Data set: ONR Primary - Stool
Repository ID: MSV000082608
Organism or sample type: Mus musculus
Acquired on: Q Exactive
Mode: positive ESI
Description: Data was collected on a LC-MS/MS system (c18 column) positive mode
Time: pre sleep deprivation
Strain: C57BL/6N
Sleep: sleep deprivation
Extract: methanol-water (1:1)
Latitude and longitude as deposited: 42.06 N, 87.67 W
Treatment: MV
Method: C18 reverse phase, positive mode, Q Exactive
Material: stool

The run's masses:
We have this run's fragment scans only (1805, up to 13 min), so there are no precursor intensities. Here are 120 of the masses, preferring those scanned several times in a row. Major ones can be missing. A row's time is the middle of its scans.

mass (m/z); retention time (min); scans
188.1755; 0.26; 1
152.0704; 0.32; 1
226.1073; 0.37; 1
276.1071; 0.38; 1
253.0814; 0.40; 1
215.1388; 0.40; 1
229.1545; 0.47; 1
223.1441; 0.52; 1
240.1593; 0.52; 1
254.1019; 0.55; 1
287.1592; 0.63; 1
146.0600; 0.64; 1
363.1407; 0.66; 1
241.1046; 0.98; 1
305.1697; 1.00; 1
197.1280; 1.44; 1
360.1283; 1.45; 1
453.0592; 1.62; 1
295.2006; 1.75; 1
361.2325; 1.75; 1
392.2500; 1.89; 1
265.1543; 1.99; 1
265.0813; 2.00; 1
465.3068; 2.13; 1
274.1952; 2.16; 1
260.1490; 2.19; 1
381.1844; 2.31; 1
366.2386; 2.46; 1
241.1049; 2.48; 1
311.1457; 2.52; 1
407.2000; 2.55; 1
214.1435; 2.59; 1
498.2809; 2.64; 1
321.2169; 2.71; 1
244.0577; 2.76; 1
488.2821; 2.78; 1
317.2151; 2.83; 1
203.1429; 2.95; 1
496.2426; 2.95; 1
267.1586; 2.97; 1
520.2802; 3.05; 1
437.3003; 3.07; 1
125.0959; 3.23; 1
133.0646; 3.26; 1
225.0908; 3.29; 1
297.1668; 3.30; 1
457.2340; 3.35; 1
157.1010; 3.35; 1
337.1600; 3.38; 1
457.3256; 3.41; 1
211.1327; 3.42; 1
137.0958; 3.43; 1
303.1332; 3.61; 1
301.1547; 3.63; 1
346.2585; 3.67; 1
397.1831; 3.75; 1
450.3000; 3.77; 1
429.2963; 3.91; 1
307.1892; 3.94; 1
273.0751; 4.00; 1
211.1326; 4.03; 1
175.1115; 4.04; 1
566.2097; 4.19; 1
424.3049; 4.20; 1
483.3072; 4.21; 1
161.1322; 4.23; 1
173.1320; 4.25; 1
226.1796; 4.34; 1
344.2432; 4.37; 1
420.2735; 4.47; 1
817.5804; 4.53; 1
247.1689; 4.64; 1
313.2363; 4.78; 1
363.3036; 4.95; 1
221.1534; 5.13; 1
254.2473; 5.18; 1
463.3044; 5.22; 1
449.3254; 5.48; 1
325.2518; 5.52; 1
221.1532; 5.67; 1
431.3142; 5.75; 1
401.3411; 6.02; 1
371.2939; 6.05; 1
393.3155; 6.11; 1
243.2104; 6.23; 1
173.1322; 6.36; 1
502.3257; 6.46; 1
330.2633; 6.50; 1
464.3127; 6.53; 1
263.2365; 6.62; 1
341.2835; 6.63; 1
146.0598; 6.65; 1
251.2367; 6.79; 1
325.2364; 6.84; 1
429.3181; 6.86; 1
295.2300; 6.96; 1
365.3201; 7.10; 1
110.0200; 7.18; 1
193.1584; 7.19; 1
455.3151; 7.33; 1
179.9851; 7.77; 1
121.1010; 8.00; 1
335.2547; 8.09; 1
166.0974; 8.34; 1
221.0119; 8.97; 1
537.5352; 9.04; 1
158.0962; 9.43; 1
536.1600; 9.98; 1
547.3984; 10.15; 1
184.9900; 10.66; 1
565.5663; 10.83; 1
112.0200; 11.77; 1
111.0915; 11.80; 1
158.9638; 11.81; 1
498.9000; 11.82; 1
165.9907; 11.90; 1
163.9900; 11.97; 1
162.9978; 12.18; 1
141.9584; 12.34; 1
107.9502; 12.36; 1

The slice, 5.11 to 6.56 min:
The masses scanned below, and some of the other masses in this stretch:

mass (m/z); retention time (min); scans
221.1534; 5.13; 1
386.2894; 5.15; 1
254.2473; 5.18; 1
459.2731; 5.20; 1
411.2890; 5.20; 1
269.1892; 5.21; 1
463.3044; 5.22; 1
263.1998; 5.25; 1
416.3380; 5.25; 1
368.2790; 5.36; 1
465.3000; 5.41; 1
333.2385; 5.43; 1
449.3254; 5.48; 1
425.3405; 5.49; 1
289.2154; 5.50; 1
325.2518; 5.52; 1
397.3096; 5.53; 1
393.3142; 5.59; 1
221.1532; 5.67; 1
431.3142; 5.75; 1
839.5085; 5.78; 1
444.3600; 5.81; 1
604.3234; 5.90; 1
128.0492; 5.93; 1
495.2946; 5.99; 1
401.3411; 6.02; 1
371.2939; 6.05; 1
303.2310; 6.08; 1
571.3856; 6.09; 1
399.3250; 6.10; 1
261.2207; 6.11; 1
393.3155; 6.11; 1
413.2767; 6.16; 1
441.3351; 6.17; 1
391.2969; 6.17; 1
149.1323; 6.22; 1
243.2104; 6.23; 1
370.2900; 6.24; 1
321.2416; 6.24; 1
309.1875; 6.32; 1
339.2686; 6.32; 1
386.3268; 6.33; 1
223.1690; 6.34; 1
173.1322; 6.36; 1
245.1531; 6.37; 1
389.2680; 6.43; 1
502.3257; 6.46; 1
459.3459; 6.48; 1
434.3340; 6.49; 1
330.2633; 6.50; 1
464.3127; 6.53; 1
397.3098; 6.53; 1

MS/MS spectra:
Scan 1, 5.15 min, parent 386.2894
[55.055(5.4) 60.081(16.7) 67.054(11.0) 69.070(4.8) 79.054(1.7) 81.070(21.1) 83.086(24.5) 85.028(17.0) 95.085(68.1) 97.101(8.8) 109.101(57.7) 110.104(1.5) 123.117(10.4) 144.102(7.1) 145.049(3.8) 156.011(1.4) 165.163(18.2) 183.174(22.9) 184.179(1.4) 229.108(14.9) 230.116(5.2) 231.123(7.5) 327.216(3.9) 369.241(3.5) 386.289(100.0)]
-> Composition C21H40NO5+; not identified further.
Annotated peaks: 386.289 precursor | 327.216 C18H31O5+ (C3H9N lost) | 231.123 C11H19O5+ (C10H21N lost) | 183.174 C12H23O+ | 165.163 C12H21+ | 145.049 C6H9O4+ | 144.102 C7H14NO2+ | 123.117 C9H15+ | 109.101 C8H13+ | 97.101 C7H13+ | 95.085 C7H11+ | 85.028 C4H5O2+ | 83.086 C6H11+ | 81.070 C6H9+ | 69.070 C5H9+ | 67.054 C5H7+ | 60.081 C3H10N+ | 55.055 C4H7+

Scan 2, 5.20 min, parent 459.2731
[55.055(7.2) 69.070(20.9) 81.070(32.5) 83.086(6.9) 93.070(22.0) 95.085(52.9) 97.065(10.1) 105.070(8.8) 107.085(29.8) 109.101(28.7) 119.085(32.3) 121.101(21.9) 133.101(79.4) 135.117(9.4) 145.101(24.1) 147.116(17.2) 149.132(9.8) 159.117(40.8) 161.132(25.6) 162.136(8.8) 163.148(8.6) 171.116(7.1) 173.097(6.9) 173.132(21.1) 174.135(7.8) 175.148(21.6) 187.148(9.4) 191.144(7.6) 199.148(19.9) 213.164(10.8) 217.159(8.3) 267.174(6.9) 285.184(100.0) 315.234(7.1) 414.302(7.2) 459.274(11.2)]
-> Composition C27H39O6+; not identified further.
Annotated peaks: 459.274 precursor | 285.184 C19H25O2+ (C8H14O4 lost) | 267.174 C19H23O+ (C8H16O5 lost) | 217.159 C15H21O+ | 213.164 C16H21+ | 199.148 C15H19+ | 191.144 C13H19O+ | 187.148 C14H19+ | 175.148 C13H19+ | 173.132 C13H17+ | 171.116 C13H15+ | 163.148 C12H19+ | 161.132 C12H17+ | 159.117 C12H15+ | 149.132 C11H17+ | 147.116 C11H15+ | 145.101 C11H13+ | 135.117 C10H15+ | 133.101 C10H13+ | 121.101 C9H13+ | 119.085 C9H11+ | 109.101 C8H13+ | 107.085 C8H11+ | 105.070 C8H9+ | 97.065 C6H9O+ | 95.085 C7H11+ | 93.070 C7H9+ | 83.086 C6H11+ | 81.070 C6H9+ | 69.070 C5H9+ | 55.055 C4H7+

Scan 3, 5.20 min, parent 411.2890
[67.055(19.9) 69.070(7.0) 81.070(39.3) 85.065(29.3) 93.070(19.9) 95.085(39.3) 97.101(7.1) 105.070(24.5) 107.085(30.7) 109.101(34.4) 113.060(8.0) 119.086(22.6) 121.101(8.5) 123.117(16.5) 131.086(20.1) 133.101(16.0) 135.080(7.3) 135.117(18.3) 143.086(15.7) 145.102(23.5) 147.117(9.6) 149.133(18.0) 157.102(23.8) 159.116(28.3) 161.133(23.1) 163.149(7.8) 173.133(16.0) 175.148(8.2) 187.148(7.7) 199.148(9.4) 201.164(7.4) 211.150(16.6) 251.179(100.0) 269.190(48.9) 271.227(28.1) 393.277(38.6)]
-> Composition C27H39O3+; not identified further.
Annotated peaks: 393.277 C27H37O2+ (H2O lost) | 271.227 C16H31O3+ (C11H8 lost) | 269.190 C19H25O+ (C8H14O2 lost) | 251.179 C19H23+ (C8H16O3 lost) | 201.164 C15H21+ | 199.148 C15H19+ | 187.148 C14H19+ | 175.148 C13H19+ | 173.133 C13H17+ | 163.149 C12H19+ | 161.133 C12H17+ | 159.116 C12H15+ | 157.102 C12H13+ | 149.133 C11H17+ | 147.117 C11H15+ | 145.102 C11H13+ | 143.086 C11H11+ | 135.117 C10H15+ | 135.080 C9H11O+ | 133.101 C10H13+ | 131.086 C10H11+ | 123.117 C9H15+ | 121.101 C9H13+ | 119.086 C9H11+ | 113.060 C6H9O2+ | 109.101 C8H13+ | 107.085 C8H11+ | 105.070 C8H9+ | 97.101 C7H13+ | 95.085 C7H11+ | 93.070 C7H9+ | 85.065 C5H9O+ | 81.070 C6H9+ | 69.070 C5H9+ | 67.055 C5H7+

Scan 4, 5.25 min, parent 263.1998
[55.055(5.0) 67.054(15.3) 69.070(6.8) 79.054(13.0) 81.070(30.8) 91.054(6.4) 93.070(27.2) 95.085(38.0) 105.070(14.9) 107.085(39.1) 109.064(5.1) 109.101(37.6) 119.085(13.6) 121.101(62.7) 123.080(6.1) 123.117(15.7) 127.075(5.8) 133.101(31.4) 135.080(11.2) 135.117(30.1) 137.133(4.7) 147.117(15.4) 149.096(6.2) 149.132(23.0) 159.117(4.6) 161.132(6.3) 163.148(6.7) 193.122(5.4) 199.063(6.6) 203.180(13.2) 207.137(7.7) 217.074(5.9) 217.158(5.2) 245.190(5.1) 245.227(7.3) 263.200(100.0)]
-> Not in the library, but it fragments like b-Caryophyllene oxide (C=C1CCC2OC2(C)CCC2C1CC2(C)C) offset by +42.0106 = +C2H2O. Likely C17H26O2, observed as [M+H]+. Reads as an acetyl group added. The link is tentative.
Annotated peaks: 263.200 precursor | 245.190 C17H25O+ (H2O lost) | 217.158 C15H21O+ (C2H6O lost) | 207.137 C13H19O2+ (C4H8 lost) | 203.180 C15H23+ (C2H4O2 lost) | 193.122 C12H17O2+ (C5H10 lost) | 163.148 C12H19+ (C5H8O2 lost) | 161.132 C12H17+ (C5H10O2 lost) | 159.117 C12H15+ (C5H12O2 lost) | 149.132 C11H17+ (C6H10O2 lost) | 149.096 C10H13O+ (C7H14O lost) | 147.117 C11H15+ (C6H12O2 lost) | 137.133 C10H17+ (C7H10O2 lost) | 135.117 C10H15+ (C7H12O2 lost) | 135.080 C9H11O+ (C8H16O lost) | 133.101 C10H13+ (C7H14O2 lost) | 127.075 C7H11O2+ (C10H16 lost) | 123.117 C9H15+ (C8H12O2 lost) | 123.080 C8H11O+ (C9H16O lost) | 121.101 C9H13+ (C8H14O2 lost) | 119.085 C9H11+ (C8H16O2 lost) | 109.101 C8H13+ (C9H14O2 lost) | 109.064 C7H9O+ (C10H18O lost) | 107.085 C8H11+ (C9H16O2 lost) | 105.070 C8H9+ (C9H18O2 lost) | 95.085 C7H11+ (C10H16O2 lost) | 93.070 C7H9+ (C10H18O2 lost) | 91.054 C7H7+ (C10H20O2 lost) | 81.070 C6H9+ (C11H18O2 lost) | 79.054 C6H7+ (C11H20O2 lost) | 69.070 C5H9+ (C12H18O2 lost) | 67.054 C5H7+ (C12H20O2 lost) | 55.055 C4H7+

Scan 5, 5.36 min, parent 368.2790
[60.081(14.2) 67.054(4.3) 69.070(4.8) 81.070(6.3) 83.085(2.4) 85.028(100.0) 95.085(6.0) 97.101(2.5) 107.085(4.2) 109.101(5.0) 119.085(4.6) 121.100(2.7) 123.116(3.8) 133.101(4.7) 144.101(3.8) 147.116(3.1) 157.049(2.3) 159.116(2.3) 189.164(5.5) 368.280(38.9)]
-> CAR 14:2, C21H37NO4, [M+H]+; acylcarnitine by its class-specific fragments. The chain is known only by its carbons and double bonds.
Annotated peaks: 368.280 precursor | 189.164 C14H21+ (C7H17NO4 lost) | 133.101 C10H13+ | 119.085 C9H11+ | 109.101 C8H13+ | 107.085 C8H11+ | 95.085 C7H11+ | 85.028 C4H5O2+ | 81.070 C6H9+ | 69.070 C5H9+ | 67.054 C5H7+ | 60.081 C3H10N+

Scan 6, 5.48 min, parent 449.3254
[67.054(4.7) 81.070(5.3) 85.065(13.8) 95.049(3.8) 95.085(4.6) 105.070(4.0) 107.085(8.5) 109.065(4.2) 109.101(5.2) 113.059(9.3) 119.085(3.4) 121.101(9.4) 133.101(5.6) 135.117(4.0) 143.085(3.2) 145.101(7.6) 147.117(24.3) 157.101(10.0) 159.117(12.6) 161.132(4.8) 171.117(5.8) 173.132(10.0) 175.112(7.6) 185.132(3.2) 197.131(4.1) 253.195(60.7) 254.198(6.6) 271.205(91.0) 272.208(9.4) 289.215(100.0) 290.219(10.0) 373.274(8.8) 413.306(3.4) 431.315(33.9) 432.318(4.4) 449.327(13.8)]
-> Composition C27H45O5+; not identified further. Class: Steroids and steroid derivatives.
Annotated peaks: 449.327 precursor | 431.315 C27H43O4+ (H2O lost) | 373.274 C24H37O3+ (C3H8O2 lost) | 289.215 C19H29O2+ (C8H16O3 lost) | 271.205 C19H27O+ (C8H18O4 lost) | 197.131 C15H17+ | 175.112 C12H15O+ | 173.132 C13H17+ | 171.117 C13H15+ | 161.132 C12H17+ | 159.117 C12H15+ | 157.101 C12H13+ | 147.117 C11H15+ | 145.101 C11H13+ | 135.117 C10H15+ | 133.101 C10H13+ | 121.101 C9H13+ | 113.059 C6H9O2+ | 109.101 C8H13+ | 109.065 C7H9O+ | 107.085 C8H11+ | 95.085 C7H11+ | 85.065 C5H9O+ | 81.070 C6H9+ | 67.054 C5H7+

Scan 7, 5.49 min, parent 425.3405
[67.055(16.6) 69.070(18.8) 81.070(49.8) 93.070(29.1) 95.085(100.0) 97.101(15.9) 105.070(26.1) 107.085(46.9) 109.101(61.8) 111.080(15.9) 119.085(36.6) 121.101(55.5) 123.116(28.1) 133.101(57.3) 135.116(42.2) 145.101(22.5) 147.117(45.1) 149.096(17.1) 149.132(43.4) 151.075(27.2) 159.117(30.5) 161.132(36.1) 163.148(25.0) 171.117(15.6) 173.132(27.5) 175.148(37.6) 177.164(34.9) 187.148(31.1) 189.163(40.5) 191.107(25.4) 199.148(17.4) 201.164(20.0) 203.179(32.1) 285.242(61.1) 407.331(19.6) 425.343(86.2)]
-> Composition C29H45O2+; not identified further.
Annotated peaks: 425.343 precursor | 407.331 C29H43O+ (H2O lost) | 203.179 C15H23+ | 201.164 C15H21+ | 199.148 C15H19+ | 191.107 C12H15O2+ | 189.163 C14H21+ | 187.148 C14H19+ | 177.164 C13H21+ | 175.148 C13H19+ | 173.132 C13H17+ | 171.117 C13H15+ | 163.148 C12H19+ | 161.132 C12H17+ | 159.117 C12H15+ | 151.075 C9H11O2+ | 149.132 C11H17+ | 149.096 C10H13O+ | 147.117 C11H15+ | 145.101 C11H13+ | 135.116 C10H15+ | 133.101 C10H13+ | 123.116 C9H15+ | 121.101 C9H13+ | 119.085 C9H11+ | 111.080 C7H11O+ | 109.101 C8H13+ | 107.085 C8H11+ | 105.070 C8H9+ | 97.101 C7H13+ | 95.085 C7H11+ | 93.070 C7H9+ | 81.070 C6H9+ | 69.070 C5H9+ | 67.055 C5H7+

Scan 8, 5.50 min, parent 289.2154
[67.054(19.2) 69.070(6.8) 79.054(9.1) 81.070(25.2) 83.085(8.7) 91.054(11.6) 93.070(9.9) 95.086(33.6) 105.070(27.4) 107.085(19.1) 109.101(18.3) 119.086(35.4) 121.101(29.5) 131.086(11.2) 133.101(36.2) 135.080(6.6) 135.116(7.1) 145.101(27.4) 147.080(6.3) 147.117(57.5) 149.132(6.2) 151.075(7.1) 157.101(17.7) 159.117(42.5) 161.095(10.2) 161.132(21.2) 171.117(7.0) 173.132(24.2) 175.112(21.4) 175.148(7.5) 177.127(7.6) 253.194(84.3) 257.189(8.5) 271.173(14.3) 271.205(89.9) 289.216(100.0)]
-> Composition C19H29O2+; not identified further. Class: Steroids and steroid derivatives.
Annotated peaks: 289.216 precursor | 271.205 C19H27O+ (H2O lost) | 257.189 C18H25O+ (CH4O lost) | 253.194 C19H25+ (2 H2O lost) | 177.127 C12H17O+ (C7H12O lost) | 175.148 C13H19+ (C6H10O2 lost) | 175.112 C12H15O+ (C7H14O lost) | 173.132 C13H17+ (C6H12O2 lost) | 171.117 C13H15+ (C6H14O2 lost) | 161.132 C12H17+ (C7H12O2 lost) | 161.095 C11H13O+ (C8H16O lost) | 159.117 C12H15+ (C7H14O2 lost) | 157.101 C12H13+ (C7H16O2 lost) | 151.075 C9H11O2+ (C10H18 lost) | 149.132 C11H17+ (C8H12O2 lost) | 147.117 C11H15+ (C8H14O2 lost) | 147.080 C10H11O+ (C9H18O lost) | 145.101 C11H13+ (C8H16O2 lost) | 135.116 C10H15+ (C9H14O2 lost) | 135.080 C9H11O+ (C10H18O lost) | 133.101 C10H13+ (C9H16O2 lost) | 131.086 C10H11+ (C9H18O2 lost) | 121.101 C9H13+ (C10H16O2 lost) | 119.086 C9H11+ (C10H18O2 lost) | 109.101 C8H13+ (C11H16O2 lost) | 107.085 C8H11+ (C11H18O2 lost) | 105.070 C8H9+ (C11H20O2 lost) | 95.086 C7H11+ (C12H18O2 lost) | 93.070 C7H9+ (C12H20O2 lost) | 91.054 C7H7+ (C12H22O2 lost) | 83.085 C6H11+ | 81.070 C6H9+ | 79.054 C6H7+ | 69.070 C5H9+ | 67.054 C5H7+

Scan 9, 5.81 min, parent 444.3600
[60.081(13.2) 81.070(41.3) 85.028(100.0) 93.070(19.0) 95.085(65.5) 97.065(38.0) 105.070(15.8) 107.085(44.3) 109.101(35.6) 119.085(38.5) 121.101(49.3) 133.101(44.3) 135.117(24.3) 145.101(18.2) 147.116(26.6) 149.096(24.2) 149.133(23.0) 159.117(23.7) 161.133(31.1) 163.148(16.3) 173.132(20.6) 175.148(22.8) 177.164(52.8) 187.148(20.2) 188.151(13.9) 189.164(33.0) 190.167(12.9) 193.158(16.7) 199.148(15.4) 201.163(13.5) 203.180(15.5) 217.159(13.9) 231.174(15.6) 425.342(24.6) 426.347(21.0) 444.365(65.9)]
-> By mass alone: 173.132 C13H17+, 163.148 C12H19+, 161.133 C12H17+, 159.117 C12H15+, 149.133 C11H17+, 149.096 C10H13O+, 147.116 C11H15+, 145.101 C11H13+, 135.117 C10H15+, 133.101 C10H13+, 121.101 C9H13+, 119.085 C9H11+, 109.101 C8H13+, 107.085 C8H11+, 105.070 C8H9+, 97.065 C6H9O+, 95.085 C7H11+, 93.070 C7H9+, 85.028 C4H5O2+, 81.070 C6H9+, 60.081 C3H10N+. Tentative formulas, best first: C25H51NO3P+, score 0.16. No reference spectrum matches.

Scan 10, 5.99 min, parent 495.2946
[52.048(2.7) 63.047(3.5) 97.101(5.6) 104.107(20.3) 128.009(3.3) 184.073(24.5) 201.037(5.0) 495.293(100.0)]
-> By mass alone: 104.107 C5H14NO+, 97.101 C7H13+. No confident formula. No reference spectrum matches.

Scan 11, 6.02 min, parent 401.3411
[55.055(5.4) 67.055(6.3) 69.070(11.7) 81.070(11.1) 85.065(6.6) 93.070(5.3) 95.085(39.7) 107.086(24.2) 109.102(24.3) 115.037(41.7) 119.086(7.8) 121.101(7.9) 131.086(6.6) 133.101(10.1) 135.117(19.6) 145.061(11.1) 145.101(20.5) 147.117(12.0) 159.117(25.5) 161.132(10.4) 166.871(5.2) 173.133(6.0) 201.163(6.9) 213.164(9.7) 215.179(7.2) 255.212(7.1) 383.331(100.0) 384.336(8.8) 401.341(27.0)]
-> Best ion formula, uncertain: C27H45O2+. Class: Steroids and steroid derivatives.
Chance of each structure for C27H44O2 [M+H]+: 27alpha-Hydroxy-8-dehydrocholesterol, CC(CO)CCCC(C)C1CCC2C3=C(CCC21C)C1(C)CCC(O)CC1=CC3, p=0.14 | cholesta-5,7-dien-3beta,25-diol, CC(CCCC(C)(C)O)C1CCC2C3=CC=C4CC(O)CCC4(C)C3CCC21C, p=0.07 | cholesta-5,7-dien-3beta,24S-diol, CC(C)C(O)CCC(C)C1CCC2C3=CC=C4CC(O)CCC4(C)C3CCC21C, p=0.05 | other, p=0.74
Annotated peaks: 401.341 precursor | 383.331 C27H43O+ (H2O lost) | 215.179 C16H23+ (C11H22O2 lost) | 213.164 C16H21+ (C11H24O2 lost) | 201.163 C15H21+ | 173.133 C13H17+ | 161.132 C12H17+ | 159.117 C12H15+ | 147.117 C11H15+ | 145.101 C11H13+ | 135.117 C10H15+ | 133.101 C10H13+ | 131.086 C10H11+ | 121.101 C9H13+ | 119.086 C9H11+ | 109.102 C8H13+ | 107.086 C8H11+ | 95.085 C7H11+ | 93.070 C7H9+ | 85.065 C5H9O+ | 81.070 C6H9+ | 69.070 C5H9+ | 67.055 C5H7+ | 55.055 C4H7+

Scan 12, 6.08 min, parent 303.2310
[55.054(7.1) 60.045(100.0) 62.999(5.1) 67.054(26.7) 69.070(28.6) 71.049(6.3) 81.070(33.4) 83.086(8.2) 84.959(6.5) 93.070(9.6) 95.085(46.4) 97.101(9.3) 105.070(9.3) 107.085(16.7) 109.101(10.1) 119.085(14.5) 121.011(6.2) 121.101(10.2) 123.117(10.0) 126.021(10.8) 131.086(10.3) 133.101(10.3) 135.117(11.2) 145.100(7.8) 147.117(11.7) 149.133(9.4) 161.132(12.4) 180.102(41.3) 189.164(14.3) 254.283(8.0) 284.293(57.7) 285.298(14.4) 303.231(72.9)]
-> Best ion formula, uncertain: C20H31O2+.
Annotated peaks: 303.231 precursor | 189.164 C14H21+ (C6H10O2 lost) | 161.132 C12H17+ (C8H14O2 lost) | 149.133 C11H17+ (C9H14O2 lost) | 147.117 C11H15+ (C9H16O2 lost) | 135.117 C10H15+ (C10H16O2 lost) | 133.101 C10H13+ (C10H18O2 lost) | 131.086 C10H11+ (C10H20O2 lost) | 123.117 C9H15+ (C11H16O2 lost) | 121.101 C9H13+ (C11H18O2 lost) | 119.085 C9H11+ (C11H20O2 lost) | 109.101 C8H13+ (C12H18O2 lost) | 107.085 C8H11+ (C12H20O2 lost) | 105.070 C8H9+ (C12H22O2 lost) | 97.101 C7H13+ | 95.085 C7H11+ | 93.070 C7H9+ | 83.086 C6H11+ | 81.070 C6H9+ | 71.049 C4H7O+ | 69.070 C5H9+ | 67.054 C5H7+ | 55.054 C4H7+

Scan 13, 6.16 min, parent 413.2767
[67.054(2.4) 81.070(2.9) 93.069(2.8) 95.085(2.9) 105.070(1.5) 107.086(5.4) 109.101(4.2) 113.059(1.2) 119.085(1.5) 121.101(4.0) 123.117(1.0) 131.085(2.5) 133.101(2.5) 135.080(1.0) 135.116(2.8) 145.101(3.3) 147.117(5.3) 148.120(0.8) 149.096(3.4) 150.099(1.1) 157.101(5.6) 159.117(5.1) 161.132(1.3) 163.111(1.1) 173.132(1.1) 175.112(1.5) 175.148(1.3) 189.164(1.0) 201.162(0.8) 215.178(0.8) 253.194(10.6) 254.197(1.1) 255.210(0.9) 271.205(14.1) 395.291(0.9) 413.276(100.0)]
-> Likely formula C23H38N2O3 ([M+Na]+, ion C23H38N2NaO3+). Class: Carboxylic acids and derivatives. Another ion of the same compound would help confirm this.
Annotated peaks: 413.276 precursor | 271.205 C19H27O+ (C4H11N2NaO2 lost) | 255.210 C19H27+ (C4H11N2NaO3 lost) | 253.194 C19H25+ | 189.164 C14H21+ | 175.148 C13H19+ | 175.112 C12H15O+ | 173.132 C13H17+ | 163.111 C11H15O+ | 161.132 C12H17+ | 159.117 C12H15+ | 157.101 C12H13+ | 149.096 C10H13O+ | 147.117 C11H15+ | 145.101 C11H13+ | 135.116 C10H15+ | 135.080 C9H11O+ | 133.101 C10H13+ | 131.085 C10H11+ | 123.117 C9H15+ | 121.101 C9H13+ | 119.085 C9H11+ | 113.059 C6H9O2+ | 109.101 C8H13+ | 107.086 C8H11+ | 105.070 C8H9+ | 95.085 C7H11+ | 93.069 C7H9+ | 81.070 C6H9+ | 67.054 C5H7+

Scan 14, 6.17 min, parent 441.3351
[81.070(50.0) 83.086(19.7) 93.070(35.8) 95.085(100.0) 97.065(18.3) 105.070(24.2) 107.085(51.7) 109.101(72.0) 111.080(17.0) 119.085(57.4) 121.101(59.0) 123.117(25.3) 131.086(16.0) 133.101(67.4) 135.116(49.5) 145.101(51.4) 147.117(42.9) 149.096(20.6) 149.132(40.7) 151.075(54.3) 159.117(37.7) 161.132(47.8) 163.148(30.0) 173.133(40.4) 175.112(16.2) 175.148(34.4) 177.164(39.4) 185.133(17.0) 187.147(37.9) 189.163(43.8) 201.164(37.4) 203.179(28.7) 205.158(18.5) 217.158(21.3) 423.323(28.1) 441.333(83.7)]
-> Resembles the [M+H]+ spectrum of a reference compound (CC(=CCCC(C)C1CCC2(C)C3=CCC4C(C)(C)C(=O)CCC4(C)C3CCC12C)C(=O)O, m/z 455.3520); the precursor differs by -CH2. Likely C29H44O3, observed as [M+H]+. Suggests one CH2 fewer (demethylated form or lower homolog). The scaffold is a hypothesis.
Annotated peaks: 441.333 precursor | 205.158 C14H21O+ | 203.179 C15H23+ | 201.164 C15H21+ | 189.163 C14H21+ | 187.147 C14H19+ | 185.133 C14H17+ | 175.148 C13H19+ | 173.133 C13H17+ | 163.148 C12H19+ | 161.132 C12H17+ | 159.117 C12H15+ | 149.132 C11H17+ | 149.096 C10H13O+ | 147.117 C11H15+ | 145.101 C11H13+ | 135.116 C10H15+ | 133.101 C10H13+ | 131.086 C10H11+ | 123.117 C9H15+ | 121.101 C9H13+ | 119.085 C9H11+ | 111.080 C7H11O+ | 109.101 C8H13+ | 107.085 C8H11+ | 105.070 C8H9+ | 97.065 C6H9O+ | 95.085 C7H11+ | 93.070 C7H9+ | 83.086 C6H11+ | 81.070 C6H9+

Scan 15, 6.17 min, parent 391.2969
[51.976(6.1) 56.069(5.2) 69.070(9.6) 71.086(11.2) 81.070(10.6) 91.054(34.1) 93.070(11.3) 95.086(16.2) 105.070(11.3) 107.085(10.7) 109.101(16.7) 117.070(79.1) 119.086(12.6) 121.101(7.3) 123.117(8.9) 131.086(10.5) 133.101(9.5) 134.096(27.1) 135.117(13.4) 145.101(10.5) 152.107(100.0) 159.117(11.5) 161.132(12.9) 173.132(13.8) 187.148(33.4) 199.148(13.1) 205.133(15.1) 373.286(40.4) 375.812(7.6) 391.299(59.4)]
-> Mass differences fit H2O to 373.286. By mass alone: 173.132 C13H17+, 161.132 C12H17+, 159.117 C12H15+, 152.107 C9H14NO+, 145.101 C11H13+, 135.117 C10H15+, 134.096 C9H12N+, 133.101 C10H13+, 131.086 C10H11+, 123.117 C9H15+, 121.101 C9H13+, 119.086 C9H11+, 117.070 C9H9+, 109.101 C8H13+, 107.085 C8H11+, 105.070 C8H9+, 95.086 C7H11+, 93.070 C7H9+, 91.054 C7H7+, 81.070 C6H9+, 71.086 C5H11+, 69.070 C5H9+. No confident formula. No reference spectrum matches.

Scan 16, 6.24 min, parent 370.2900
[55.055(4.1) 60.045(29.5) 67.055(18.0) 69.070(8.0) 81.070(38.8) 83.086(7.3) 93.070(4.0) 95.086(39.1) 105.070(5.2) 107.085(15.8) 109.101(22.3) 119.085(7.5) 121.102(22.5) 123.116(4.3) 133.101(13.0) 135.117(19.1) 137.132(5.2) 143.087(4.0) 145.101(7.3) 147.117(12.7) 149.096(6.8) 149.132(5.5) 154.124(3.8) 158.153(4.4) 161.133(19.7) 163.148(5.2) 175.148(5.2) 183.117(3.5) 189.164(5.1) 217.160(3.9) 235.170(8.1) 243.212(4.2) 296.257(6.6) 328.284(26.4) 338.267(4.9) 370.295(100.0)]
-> By mass alone: 163.148 C12H19+, 161.133 C12H17+, 149.132 C11H17+, 149.096 C10H13O+, 147.117 C11H15+, 145.101 C11H13+, 137.132 C10H17+, 135.117 C10H15+, 133.101 C10H13+, 123.116 C9H15+, 121.102 C9H13+, 119.085 C9H11+, 109.101 C8H13+, 107.085 C8H11+, 105.070 C8H9+, 95.086 C7H11+, 93.070 C7H9+, 83.086 C6H11+, 81.070 C6H9+, 69.070 C5H9+, 67.055 C5H7+, 60.045 C2H6NO+, 55.055 C4H7+. No confident formula. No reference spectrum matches.

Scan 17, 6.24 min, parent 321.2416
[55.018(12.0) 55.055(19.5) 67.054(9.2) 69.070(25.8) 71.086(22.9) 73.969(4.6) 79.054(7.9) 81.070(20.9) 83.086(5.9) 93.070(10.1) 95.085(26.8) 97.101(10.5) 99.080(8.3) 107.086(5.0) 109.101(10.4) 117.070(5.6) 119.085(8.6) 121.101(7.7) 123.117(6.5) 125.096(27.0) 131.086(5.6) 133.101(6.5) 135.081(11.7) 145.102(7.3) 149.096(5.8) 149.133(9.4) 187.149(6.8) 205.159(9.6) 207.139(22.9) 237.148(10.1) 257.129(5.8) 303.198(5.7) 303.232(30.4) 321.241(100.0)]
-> Composition C20H33O3+; not identified further.
Chance of each structure: 7-[2-(3-oxooct-1-enyl)cyclopentyl]hept-5-enoic acid, CCCCCC(=O)C=CC1CCCC1CC=CCCCC(=O)O as [M+H]+, p=0.07 | 11-Deoxy-PGE1, CCCCCC(O)C=CC1CCC(=O)C1CCCCCCC(=O)O as [M+H-H2O]+, p=0.06 | other, p=0.87
Annotated peaks: 321.241 precursor | 303.232 C20H31O2+ (H2O lost) | 237.148 C14H21O3+ (C6H12 lost) | 207.139 C13H19O2+ (C7H14O lost) | 205.159 C14H21O+ (C6H12O2 lost) | 187.149 C14H19+ (C6H14O3 lost) | 149.133 C11H17+ (C9H16O3 lost) | 149.096 C10H13O+ (C10H20O2 lost) | 145.102 C11H13+ (C9H20O3 lost) | 135.081 C9H11O+ (C11H22O2 lost) | 133.101 C10H13+ (C10H20O3 lost) | 131.086 C10H11+ (C10H22O3 lost) | 125.096 C8H13O+ (C12H20O2 lost) | 123.117 C9H15+ (C11H18O3 lost) | 121.101 C9H13+ | 119.085 C9H11+ | 117.070 C9H9+ | 109.101 C8H13+ | 107.086 C8H11+ | 99.080 C6H11O+ | 97.101 C7H13+ | 95.085 C7H11+ | 93.070 C7H9+ | 83.086 C6H11+ | 81.070 C6H9+ | 79.054 C6H7+ | 71.086 C5H11+ | 69.070 C5H9+ | 67.054 C5H7+ | 55.055 C4H7+ | 55.018 C3H3O+

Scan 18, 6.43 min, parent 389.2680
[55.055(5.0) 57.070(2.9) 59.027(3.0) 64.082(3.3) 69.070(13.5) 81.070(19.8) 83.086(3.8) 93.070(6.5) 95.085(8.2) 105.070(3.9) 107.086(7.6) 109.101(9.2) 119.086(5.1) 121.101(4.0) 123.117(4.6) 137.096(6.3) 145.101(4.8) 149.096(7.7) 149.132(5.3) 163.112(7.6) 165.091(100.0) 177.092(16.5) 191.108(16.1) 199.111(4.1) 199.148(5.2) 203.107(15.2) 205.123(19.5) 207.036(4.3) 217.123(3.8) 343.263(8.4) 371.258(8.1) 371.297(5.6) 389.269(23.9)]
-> Likely formula C24H36O4 ([M+H]+, ion C24H37O4+). Class: Prenol lipids.
Chance of each structure for C24H36O4 [M+H]+: CC(=CCCC(C)CCCC1(C)CCc2c(C)c(O)c(C)c(C)c2O1)C(=O)O (in silico), p=0.15 | other, p=0.85
Annotated peaks: 389.269 precursor | 371.258 C24H35O3+ (H2O lost) | 343.263 C23H35O2+ (CH2O2 lost) | 199.148 C15H19+ (C9H18O4 lost) | 199.111 C14H15O+ (C10H22O3 lost) | 165.091 C10H13O2+ | 163.112 C11H15O+ | 149.132 C11H17+ | 149.096 C10H13O+ | 145.101 C11H13+ | 137.096 C9H13O+ | 123.117 C9H15+ | 119.086 C9H11+ | 109.101 C8H13+ | 107.086 C8H11+ | 95.085 C7H11+ | 93.070 C7H9+ | 81.070 C6H9+ | 69.070 C5H9+ | 55.055 C4H7+

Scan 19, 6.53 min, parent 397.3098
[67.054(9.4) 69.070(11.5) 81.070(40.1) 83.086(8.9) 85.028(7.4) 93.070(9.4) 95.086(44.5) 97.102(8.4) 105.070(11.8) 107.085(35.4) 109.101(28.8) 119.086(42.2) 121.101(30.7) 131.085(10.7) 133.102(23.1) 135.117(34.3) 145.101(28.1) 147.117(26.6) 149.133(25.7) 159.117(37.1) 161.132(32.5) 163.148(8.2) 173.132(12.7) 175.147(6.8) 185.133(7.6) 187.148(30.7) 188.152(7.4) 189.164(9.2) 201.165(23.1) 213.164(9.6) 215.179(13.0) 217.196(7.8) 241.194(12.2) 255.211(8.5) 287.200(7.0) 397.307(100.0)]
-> Tentative formulas, best first: C27H41O2+, score 0.90. Under C27H41O2+: peaks explained: 287.200 C19H27O2+, 255.211 C19H27+, 241.194 C18H25+, 215.179 C16H23+, 213.164 C16H21+, 189.164 C14H21+, 187.148 C14H19+, 185.133 C14H17+, 175.147 C13H19+, 173.132 C13H17+, 163.148 C12H19+, 161.132 C12H17+, 159.117 C12H15+, 149.133 C11H17+, 147.117 C11H15+, 145.101 C11H13+, 135.117 C10H15+, 133.102 C10H13+, 131.085 C10H11+, 121.101 C9H13+, 119.086 C9H11+, 109.101 C8H13+, 107.085 C8H11+, 105.070 C8H9+, 97.102 C7H13+, 95.086 C7H11+, 93.070 C7H9+, 85.028 C4H5O2+, 83.086 C6H11+, 81.070 C6H9+, 69.070 C5H9+, 67.054 C5H7+. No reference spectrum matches.

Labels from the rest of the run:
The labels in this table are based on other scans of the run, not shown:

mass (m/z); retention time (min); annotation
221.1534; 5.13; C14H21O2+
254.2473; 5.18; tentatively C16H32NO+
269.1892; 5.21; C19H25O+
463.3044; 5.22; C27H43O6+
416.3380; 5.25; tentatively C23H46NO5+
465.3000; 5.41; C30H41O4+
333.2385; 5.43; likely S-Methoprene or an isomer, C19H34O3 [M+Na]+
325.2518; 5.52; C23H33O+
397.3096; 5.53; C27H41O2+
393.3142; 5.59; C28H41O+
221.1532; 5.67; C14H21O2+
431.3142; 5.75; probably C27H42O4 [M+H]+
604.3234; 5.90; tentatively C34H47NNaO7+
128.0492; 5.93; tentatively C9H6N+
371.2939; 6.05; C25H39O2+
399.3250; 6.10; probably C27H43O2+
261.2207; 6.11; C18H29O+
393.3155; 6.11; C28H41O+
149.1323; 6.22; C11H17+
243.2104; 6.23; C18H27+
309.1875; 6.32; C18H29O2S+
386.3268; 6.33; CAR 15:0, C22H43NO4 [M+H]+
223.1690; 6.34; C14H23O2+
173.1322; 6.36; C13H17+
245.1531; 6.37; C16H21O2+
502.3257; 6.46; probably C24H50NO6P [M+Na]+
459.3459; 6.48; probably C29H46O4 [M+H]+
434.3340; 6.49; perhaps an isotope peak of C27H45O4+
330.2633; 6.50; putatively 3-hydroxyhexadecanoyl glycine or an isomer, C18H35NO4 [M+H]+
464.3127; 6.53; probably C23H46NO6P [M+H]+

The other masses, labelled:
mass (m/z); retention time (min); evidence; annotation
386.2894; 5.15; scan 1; C21H40NO5+
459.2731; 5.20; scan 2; C27H39O6+
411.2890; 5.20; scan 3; C27H39O3+
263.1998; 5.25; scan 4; probably C17H26O2 [M+H]+
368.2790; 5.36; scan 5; CAR 14:2, C21H37NO4 [M+H]+
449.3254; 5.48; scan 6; C27H45O5+
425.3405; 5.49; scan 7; C29H45O2+
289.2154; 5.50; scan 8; C19H29O2+
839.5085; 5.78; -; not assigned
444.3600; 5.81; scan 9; not assigned
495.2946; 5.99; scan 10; not assigned
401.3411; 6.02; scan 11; tentatively C27H45O2+
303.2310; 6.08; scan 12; tentatively C20H31O2+
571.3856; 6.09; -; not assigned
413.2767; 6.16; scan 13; probably C23H38N2O3 [M+Na]+
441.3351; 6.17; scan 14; probably C29H44O3 [M+H]+
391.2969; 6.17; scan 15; not assigned
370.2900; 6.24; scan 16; not assigned
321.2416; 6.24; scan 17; C20H33O3+
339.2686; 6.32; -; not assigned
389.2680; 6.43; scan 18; probably C24H36O4 [M+H]+
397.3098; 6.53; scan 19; not assigned